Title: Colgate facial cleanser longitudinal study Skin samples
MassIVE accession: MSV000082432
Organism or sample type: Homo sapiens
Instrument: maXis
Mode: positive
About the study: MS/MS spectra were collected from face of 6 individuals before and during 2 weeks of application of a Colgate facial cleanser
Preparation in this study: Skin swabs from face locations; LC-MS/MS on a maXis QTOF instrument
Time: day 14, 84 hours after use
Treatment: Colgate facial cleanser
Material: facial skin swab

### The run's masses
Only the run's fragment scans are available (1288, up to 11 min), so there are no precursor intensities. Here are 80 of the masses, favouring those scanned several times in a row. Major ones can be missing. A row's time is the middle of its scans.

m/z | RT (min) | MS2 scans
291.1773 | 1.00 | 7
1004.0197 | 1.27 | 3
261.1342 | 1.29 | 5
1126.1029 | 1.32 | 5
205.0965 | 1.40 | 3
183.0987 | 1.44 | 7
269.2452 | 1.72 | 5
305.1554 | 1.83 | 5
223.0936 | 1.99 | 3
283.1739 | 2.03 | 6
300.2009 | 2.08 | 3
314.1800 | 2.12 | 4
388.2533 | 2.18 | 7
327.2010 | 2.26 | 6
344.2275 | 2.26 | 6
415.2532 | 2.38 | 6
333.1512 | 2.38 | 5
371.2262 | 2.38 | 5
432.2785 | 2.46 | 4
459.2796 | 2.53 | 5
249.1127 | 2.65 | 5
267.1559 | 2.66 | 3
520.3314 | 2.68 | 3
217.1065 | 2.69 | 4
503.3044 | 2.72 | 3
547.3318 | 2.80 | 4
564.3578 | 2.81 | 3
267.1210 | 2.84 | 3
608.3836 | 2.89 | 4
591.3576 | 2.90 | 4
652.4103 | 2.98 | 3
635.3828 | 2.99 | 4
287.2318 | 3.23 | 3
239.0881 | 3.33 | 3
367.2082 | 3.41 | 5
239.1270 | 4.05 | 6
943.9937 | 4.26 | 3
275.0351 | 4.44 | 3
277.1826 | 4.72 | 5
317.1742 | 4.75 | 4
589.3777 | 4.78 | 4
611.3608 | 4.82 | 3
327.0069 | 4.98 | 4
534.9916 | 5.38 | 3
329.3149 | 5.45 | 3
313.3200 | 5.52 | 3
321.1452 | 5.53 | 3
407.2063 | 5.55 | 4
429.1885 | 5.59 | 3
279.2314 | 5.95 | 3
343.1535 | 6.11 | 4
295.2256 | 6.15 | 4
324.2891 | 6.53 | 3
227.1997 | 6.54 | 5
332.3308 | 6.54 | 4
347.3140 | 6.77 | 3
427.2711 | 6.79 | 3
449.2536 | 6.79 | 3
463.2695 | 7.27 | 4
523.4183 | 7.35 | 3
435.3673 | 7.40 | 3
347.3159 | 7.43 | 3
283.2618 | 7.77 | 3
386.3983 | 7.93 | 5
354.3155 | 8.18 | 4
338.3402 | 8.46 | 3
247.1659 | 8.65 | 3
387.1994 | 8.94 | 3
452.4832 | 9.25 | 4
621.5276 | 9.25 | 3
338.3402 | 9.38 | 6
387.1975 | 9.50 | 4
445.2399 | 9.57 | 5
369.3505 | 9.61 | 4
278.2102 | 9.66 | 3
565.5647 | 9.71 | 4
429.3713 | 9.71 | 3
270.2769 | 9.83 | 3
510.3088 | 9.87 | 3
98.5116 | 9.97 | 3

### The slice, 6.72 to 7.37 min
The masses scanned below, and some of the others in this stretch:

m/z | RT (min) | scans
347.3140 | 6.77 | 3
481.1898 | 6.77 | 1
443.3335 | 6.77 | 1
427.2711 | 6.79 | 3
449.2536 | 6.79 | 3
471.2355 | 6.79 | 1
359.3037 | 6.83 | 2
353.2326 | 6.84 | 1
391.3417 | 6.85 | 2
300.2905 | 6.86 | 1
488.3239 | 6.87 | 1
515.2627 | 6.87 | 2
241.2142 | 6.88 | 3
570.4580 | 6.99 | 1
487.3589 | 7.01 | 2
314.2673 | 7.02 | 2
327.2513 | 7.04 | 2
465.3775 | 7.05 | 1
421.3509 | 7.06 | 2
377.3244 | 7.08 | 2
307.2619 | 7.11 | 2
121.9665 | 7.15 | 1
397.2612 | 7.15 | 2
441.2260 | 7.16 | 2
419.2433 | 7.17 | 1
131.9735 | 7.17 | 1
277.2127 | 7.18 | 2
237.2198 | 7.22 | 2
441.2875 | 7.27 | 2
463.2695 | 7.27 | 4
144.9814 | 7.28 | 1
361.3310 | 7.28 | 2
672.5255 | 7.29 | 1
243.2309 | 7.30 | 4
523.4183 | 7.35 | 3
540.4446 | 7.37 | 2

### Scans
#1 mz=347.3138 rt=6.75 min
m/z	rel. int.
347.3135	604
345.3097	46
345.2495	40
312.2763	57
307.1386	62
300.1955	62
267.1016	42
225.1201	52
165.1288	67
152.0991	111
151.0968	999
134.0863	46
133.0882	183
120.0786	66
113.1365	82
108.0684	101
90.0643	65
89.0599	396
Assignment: C20H43O4+; most likely C20H42O4 as [M+H]+. No structure assigned. A better scan would help confirm this. Estimated probability 0.90.
Assigned peaks:
  151.0968 = C6H15O4+
Ranked candidates for C20H42O4 [M+H]+:
  2-[2-(2-tetradecoxyethoxy)ethoxy]ethanol, CCCCCCCCCCCCCCOCCOCCOCCO (0.31)
  1-[2-[2-(2-hexoxyethoxy)ethoxy]ethoxy]octane, CCCCCCCCOCCOCCOCCOCCCCCC (0.03)
  1-[2-[2-(2-heptoxyethoxy)ethoxy]ethoxy]heptane, CCCCCCCOCCOCCOCCOCCCCCCC (0.03)
  not listed (0.63)

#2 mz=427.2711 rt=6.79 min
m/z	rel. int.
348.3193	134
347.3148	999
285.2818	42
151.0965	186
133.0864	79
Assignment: Tentatively 2-[2-(2-tetradecoxyethoxy)ethoxy]ethyl hydrogen sulfate, CCCCCCCCCCCCCCOCCOCCOCCOS(=O)(=O)O or a related isomer (C20H42O7S, [M+H]+). Estimated probability 0.63.
Assigned peaks:
  347.3148 = C20H43O4+ loss of SO3
  151.0965 = C6H15O4+
  133.0864 = C6H13O3+

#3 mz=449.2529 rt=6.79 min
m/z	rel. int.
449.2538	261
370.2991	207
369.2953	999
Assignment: Appears at about the same time as scan 2, and together they fit one molecule, C20H42O7S, as [M+H]+ there and [M+Na]+ here. [M+Na]+ of C20H42O7S; probably 2-[2-(2-tetradecoxyethoxy)ethoxy]ethyl hydrogen sulfate, CCCCCCCCCCCCCCOCCOCCOCCOS(=O)(=O)O or a near isomer. Estimated probability 0.79. Class: Organic sulfuric acids and derivatives.
Assigned peaks:
  449.2538 = C20H42NaO7S+ (precursor)
  369.2953 = C20H42NaO4+ loss of SO3

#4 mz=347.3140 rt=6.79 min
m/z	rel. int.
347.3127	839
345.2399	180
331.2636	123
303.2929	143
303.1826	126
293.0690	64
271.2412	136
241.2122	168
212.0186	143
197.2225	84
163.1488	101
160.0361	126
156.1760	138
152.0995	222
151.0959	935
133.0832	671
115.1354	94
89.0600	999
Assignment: Best ion formula, uncertain: C20H43O4+. A better scan would help confirm this.

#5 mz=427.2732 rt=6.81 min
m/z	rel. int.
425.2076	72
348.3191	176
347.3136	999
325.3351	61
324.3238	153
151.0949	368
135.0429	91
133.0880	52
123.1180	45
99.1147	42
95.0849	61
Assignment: Appears at about the same time as scan 3, and together they fit one molecule, C20H42O7S, as [M+Na]+ there and [M+H]+ here. Tentatively 2-[2-(2-tetradecoxyethoxy)ethoxy]ethyl hydrogen sulfate, CCCCCCCCCCCCCCOCCOCCOCCOS(=O)(=O)O or a related isomer (C20H42O7S, [M+H]+). Estimated probability 0.60. Class: Organic sulfuric acids and derivatives.
Assigned peaks:
  347.3136 = C20H43O4+ loss of SO3
  151.0949 = C6H15O4+
  135.0429 = C8H7O2+
  95.0849 = C7H11+

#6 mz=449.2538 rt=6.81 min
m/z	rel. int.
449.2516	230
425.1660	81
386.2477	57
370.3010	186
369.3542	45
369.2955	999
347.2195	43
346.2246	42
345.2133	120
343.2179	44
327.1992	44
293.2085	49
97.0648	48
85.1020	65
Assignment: Appears at about the same time as scan 2, and the two masses fit one molecule, C20H42O7S, as [M+H]+ there and [M+Na]+ here. The ion is then C20H42NaO7S+.
Assigned peaks:
  449.2516 = C20H42NaO7S+ (precursor)
  369.2955 = C20H42NaO4+ loss of SO3
  327.1992 = C18H31O3S+
  97.0648 = C6H9O+
  85.1020 = C6H13+
Ranked candidates for C20H42O7S [M+Na]+:
  2-[2-(2-tetradecoxyethoxy)ethoxy]ethyl hydrogen sulfate, CCCCCCCCCCCCCCOCCOCCOCCOS(=O)(=O)O (0.38)
  not listed (0.62)

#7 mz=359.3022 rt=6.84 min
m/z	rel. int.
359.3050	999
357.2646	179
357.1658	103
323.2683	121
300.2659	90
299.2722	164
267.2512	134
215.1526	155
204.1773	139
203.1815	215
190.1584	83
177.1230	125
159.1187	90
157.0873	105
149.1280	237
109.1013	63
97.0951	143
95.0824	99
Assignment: Best ion formula, uncertain: C23H39N2O+. A better scan would help confirm this.

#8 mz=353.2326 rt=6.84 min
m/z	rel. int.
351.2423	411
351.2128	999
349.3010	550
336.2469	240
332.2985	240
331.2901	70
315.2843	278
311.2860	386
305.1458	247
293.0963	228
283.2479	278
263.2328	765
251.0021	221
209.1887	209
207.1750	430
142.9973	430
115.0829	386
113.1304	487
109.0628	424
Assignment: Neutral losses: C6H10O4 to 207.1750. Fragments with one fitting formula: 142.9973 C5H3O5+.

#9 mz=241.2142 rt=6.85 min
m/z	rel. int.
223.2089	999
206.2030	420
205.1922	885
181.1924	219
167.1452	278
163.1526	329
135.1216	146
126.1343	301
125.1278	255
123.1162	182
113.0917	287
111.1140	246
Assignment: Neutral losses: 2 H2O to 205.1922, C2H4O2 to 181.1924.

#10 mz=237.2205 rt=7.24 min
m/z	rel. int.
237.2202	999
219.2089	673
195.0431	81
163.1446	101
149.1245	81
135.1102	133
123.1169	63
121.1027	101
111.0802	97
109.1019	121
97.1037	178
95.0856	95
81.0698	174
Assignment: C16H29O+; most likely C16H28O as [M+H]+. No structure assigned. Estimated probability 0.71.
Assigned peaks:
  237.2202 = C16H29O+ (precursor)
  219.2089 = C16H27+ loss of H2O
  123.1169 = C9H15+
  111.0802 = C7H11O+
  109.1019 = C8H13+
  95.0856 = C7H11+
  81.0698 = C6H9+

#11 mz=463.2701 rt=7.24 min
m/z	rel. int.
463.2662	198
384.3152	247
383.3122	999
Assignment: [M+Na]+ of C21H44O7S; probably 2-[2-(2-pentadecoxyethoxy)ethoxy]ethyl hydrogen sulfate, CCCCCCCCCCCCCCCOCCOCCOCCOS(=O)(=O)O or a near isomer. Estimated probability 0.70. Class: Organic sulfuric acids and derivatives.
Assigned peaks:
  463.2662 = C21H44NaO7S+ (precursor)
  383.3122 = C21H44NaO4+ loss of SO3

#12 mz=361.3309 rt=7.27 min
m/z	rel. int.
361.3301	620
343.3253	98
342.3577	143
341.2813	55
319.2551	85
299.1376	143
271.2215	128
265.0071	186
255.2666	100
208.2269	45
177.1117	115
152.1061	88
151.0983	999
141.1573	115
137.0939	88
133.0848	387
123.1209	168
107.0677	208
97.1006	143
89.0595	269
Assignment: C21H45O4+; most likely C21H44O4 as [M+H]+. No structure assigned. Some main peaks are unassigned, so the spectrum may be mixed.

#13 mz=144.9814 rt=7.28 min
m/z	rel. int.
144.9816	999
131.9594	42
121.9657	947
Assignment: Likely inorganic or metal-containing ion. Estimated probability 0.80.

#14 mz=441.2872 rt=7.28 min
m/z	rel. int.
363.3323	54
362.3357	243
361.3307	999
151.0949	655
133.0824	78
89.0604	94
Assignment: Appears at about the same time as scan 11, and the two masses fit one molecule, C21H44O7S, as [M+Na]+ there and [M+H]+ here. Tentatively 2-[2-(2-pentadecoxyethoxy)ethoxy]ethyl hydrogen sulfate, CCCCCCCCCCCCCCCOCCOCCOCCOS(=O)(=O)O or a related isomer (C21H44O7S, [M+H]+). Estimated probability 0.62. Class: Organic sulfuric acids and derivatives.
Assigned peaks:
  361.3307 = C21H45O4+ loss of SO3
  151.0949 = C6H15O4+
  89.0604 = C4H9O2+

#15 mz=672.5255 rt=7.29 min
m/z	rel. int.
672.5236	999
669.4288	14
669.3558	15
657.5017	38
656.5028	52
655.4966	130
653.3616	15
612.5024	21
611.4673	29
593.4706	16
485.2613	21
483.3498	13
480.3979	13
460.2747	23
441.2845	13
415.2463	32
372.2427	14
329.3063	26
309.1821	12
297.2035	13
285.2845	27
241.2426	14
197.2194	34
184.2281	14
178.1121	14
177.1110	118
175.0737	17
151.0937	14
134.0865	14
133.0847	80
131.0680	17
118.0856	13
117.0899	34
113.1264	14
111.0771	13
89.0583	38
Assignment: Best ion formula, uncertain: C34H74NO11+. Estimated probability 0.60.
Assigned peaks:
  672.5236 = C34H74NO11+ (precursor)
  655.4966 = C34H71O11+ loss of NH3
  611.4673 = C32H67O10+ loss of C2H7NO
  483.3498 = C24H51O9+
  460.2747 = C19H42NO11+
  329.3063 = C20H41O3+
  309.1821 = C21H25O2+
  297.2035 = C17H29O4+
  177.1110 = C8H17O4+
  175.0737 = C11H11O2+
  133.0847 = C6H13O3+
  117.0899 = C6H13O2+
  89.0583 = C4H9O2+
Ranked candidates for C34H70O11 [M+NH4]+:
  CCCCCCCCCCCCCCOCCOCCOCCOCCOCCOCCOCCOCCOCCOCCO (0.20)
  not listed (0.80)

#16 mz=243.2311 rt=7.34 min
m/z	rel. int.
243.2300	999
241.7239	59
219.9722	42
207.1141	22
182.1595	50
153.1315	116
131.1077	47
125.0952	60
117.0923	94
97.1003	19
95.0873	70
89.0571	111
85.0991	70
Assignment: Best ion formula, uncertain: C15H31O2+.

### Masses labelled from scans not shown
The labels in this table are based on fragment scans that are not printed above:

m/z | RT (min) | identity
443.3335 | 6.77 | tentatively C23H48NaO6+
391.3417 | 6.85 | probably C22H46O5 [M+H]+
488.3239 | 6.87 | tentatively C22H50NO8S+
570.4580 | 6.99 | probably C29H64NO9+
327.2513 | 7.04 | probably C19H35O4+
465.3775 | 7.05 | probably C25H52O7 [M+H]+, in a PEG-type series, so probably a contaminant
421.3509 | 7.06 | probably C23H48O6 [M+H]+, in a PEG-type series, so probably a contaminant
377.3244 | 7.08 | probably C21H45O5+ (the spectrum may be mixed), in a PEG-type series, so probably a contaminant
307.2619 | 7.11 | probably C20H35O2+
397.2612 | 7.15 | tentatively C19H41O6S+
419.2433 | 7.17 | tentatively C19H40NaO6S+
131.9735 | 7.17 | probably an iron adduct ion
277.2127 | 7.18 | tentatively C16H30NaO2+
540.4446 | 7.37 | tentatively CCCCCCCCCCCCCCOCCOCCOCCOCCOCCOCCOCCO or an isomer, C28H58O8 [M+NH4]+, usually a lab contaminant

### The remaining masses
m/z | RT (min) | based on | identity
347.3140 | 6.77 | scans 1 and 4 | probably C20H42O4 [M+H]+
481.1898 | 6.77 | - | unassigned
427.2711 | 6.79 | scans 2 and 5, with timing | probably [M+H]+ of the molecule that gives 449.2536 (C20H42O7S), usually a lab contaminant
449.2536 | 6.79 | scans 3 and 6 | likely 2-[2-(2-tetradecoxyethoxy)ethoxy]ethyl hydrogen sulfate or an isomer, C20H42O7S [M+Na]+, usually a lab contaminant
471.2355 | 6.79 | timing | probably [M+2Na-H]+ of the molecule that gives 449.2536 (C20H42O7S), usually a lab contaminant
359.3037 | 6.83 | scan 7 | tentatively C23H39N2O+
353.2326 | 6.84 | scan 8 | unassigned
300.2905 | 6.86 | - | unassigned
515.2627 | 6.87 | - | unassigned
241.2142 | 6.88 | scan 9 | unassigned
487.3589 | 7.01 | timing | probably [M+Na]+ of the molecule that gives 465.3775 (C25H52O7), in a PEG-type series, so probably a contaminant
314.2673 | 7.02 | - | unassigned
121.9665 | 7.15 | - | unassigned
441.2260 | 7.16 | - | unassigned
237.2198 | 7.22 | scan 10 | probably C16H28O [M+H]+
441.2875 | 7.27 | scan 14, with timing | probably [M+H]+ of the molecule that gives 463.2695 (C21H44O7S), usually a lab contaminant
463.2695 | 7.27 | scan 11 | likely 2-[2-(2-pentadecoxyethoxy)ethoxy]ethyl hydrogen sulfate or an isomer, C21H44O7S [M+Na]+, usually a lab contaminant
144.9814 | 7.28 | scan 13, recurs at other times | probably an inorganic or metal-containing ion (perhaps background, or a peak's tail)
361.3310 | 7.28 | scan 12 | probably C21H44O4 [M+H]+ (the spectrum may be mixed)
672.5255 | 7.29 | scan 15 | tentatively C34H74NO11+, in a PEG-type series, so probably a contaminant
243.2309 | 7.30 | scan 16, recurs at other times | tentatively C15H31O2+ (perhaps background, or a peak's tail)
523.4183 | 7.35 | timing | probably [M+H]+ of the molecule that gives 540.4446 (tentatively CCCCCCCCCCCCCCOCCOCCOCCOCCOCCOCCOCCO or an isomer), usually a lab contaminant

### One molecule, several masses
- At 6.79 min, 3 masses probably come from one molecule, likely 2-[2-(2-tetradecoxyethoxy)ethoxy]ethyl hydrogen sulfate or an isomer (C20H42O7S), usually a lab contaminant: 449.2536 [M+Na]+, 427.2711 [M+H]+ and 471.2355 [M+2Na-H]+.
- At 7.05 min, 2 masses probably come from one molecule, C25H52O7, in a PEG-type series, so probably a contaminant: 465.3775 [M+H]+ and 487.3589 [M+Na]+.
- At 7.27 min, 2 masses probably come from one molecule, likely 2-[2-(2-pentadecoxyethoxy)ethoxy]ethyl hydrogen sulfate or an isomer (C21H44O7S), usually a lab contaminant: 463.2695 [M+Na]+ and 441.2875 [M+H]+.
- At 7.37 min, 2 masses probably come from one molecule, tentatively CCCCCCCCCCCCCCOCCOCCOCCOCCOCCOCCOCCO or an isomer (C28H58O8), usually a lab contaminant: 540.4446 [M+NH4]+ and 523.4183 [M+H]+.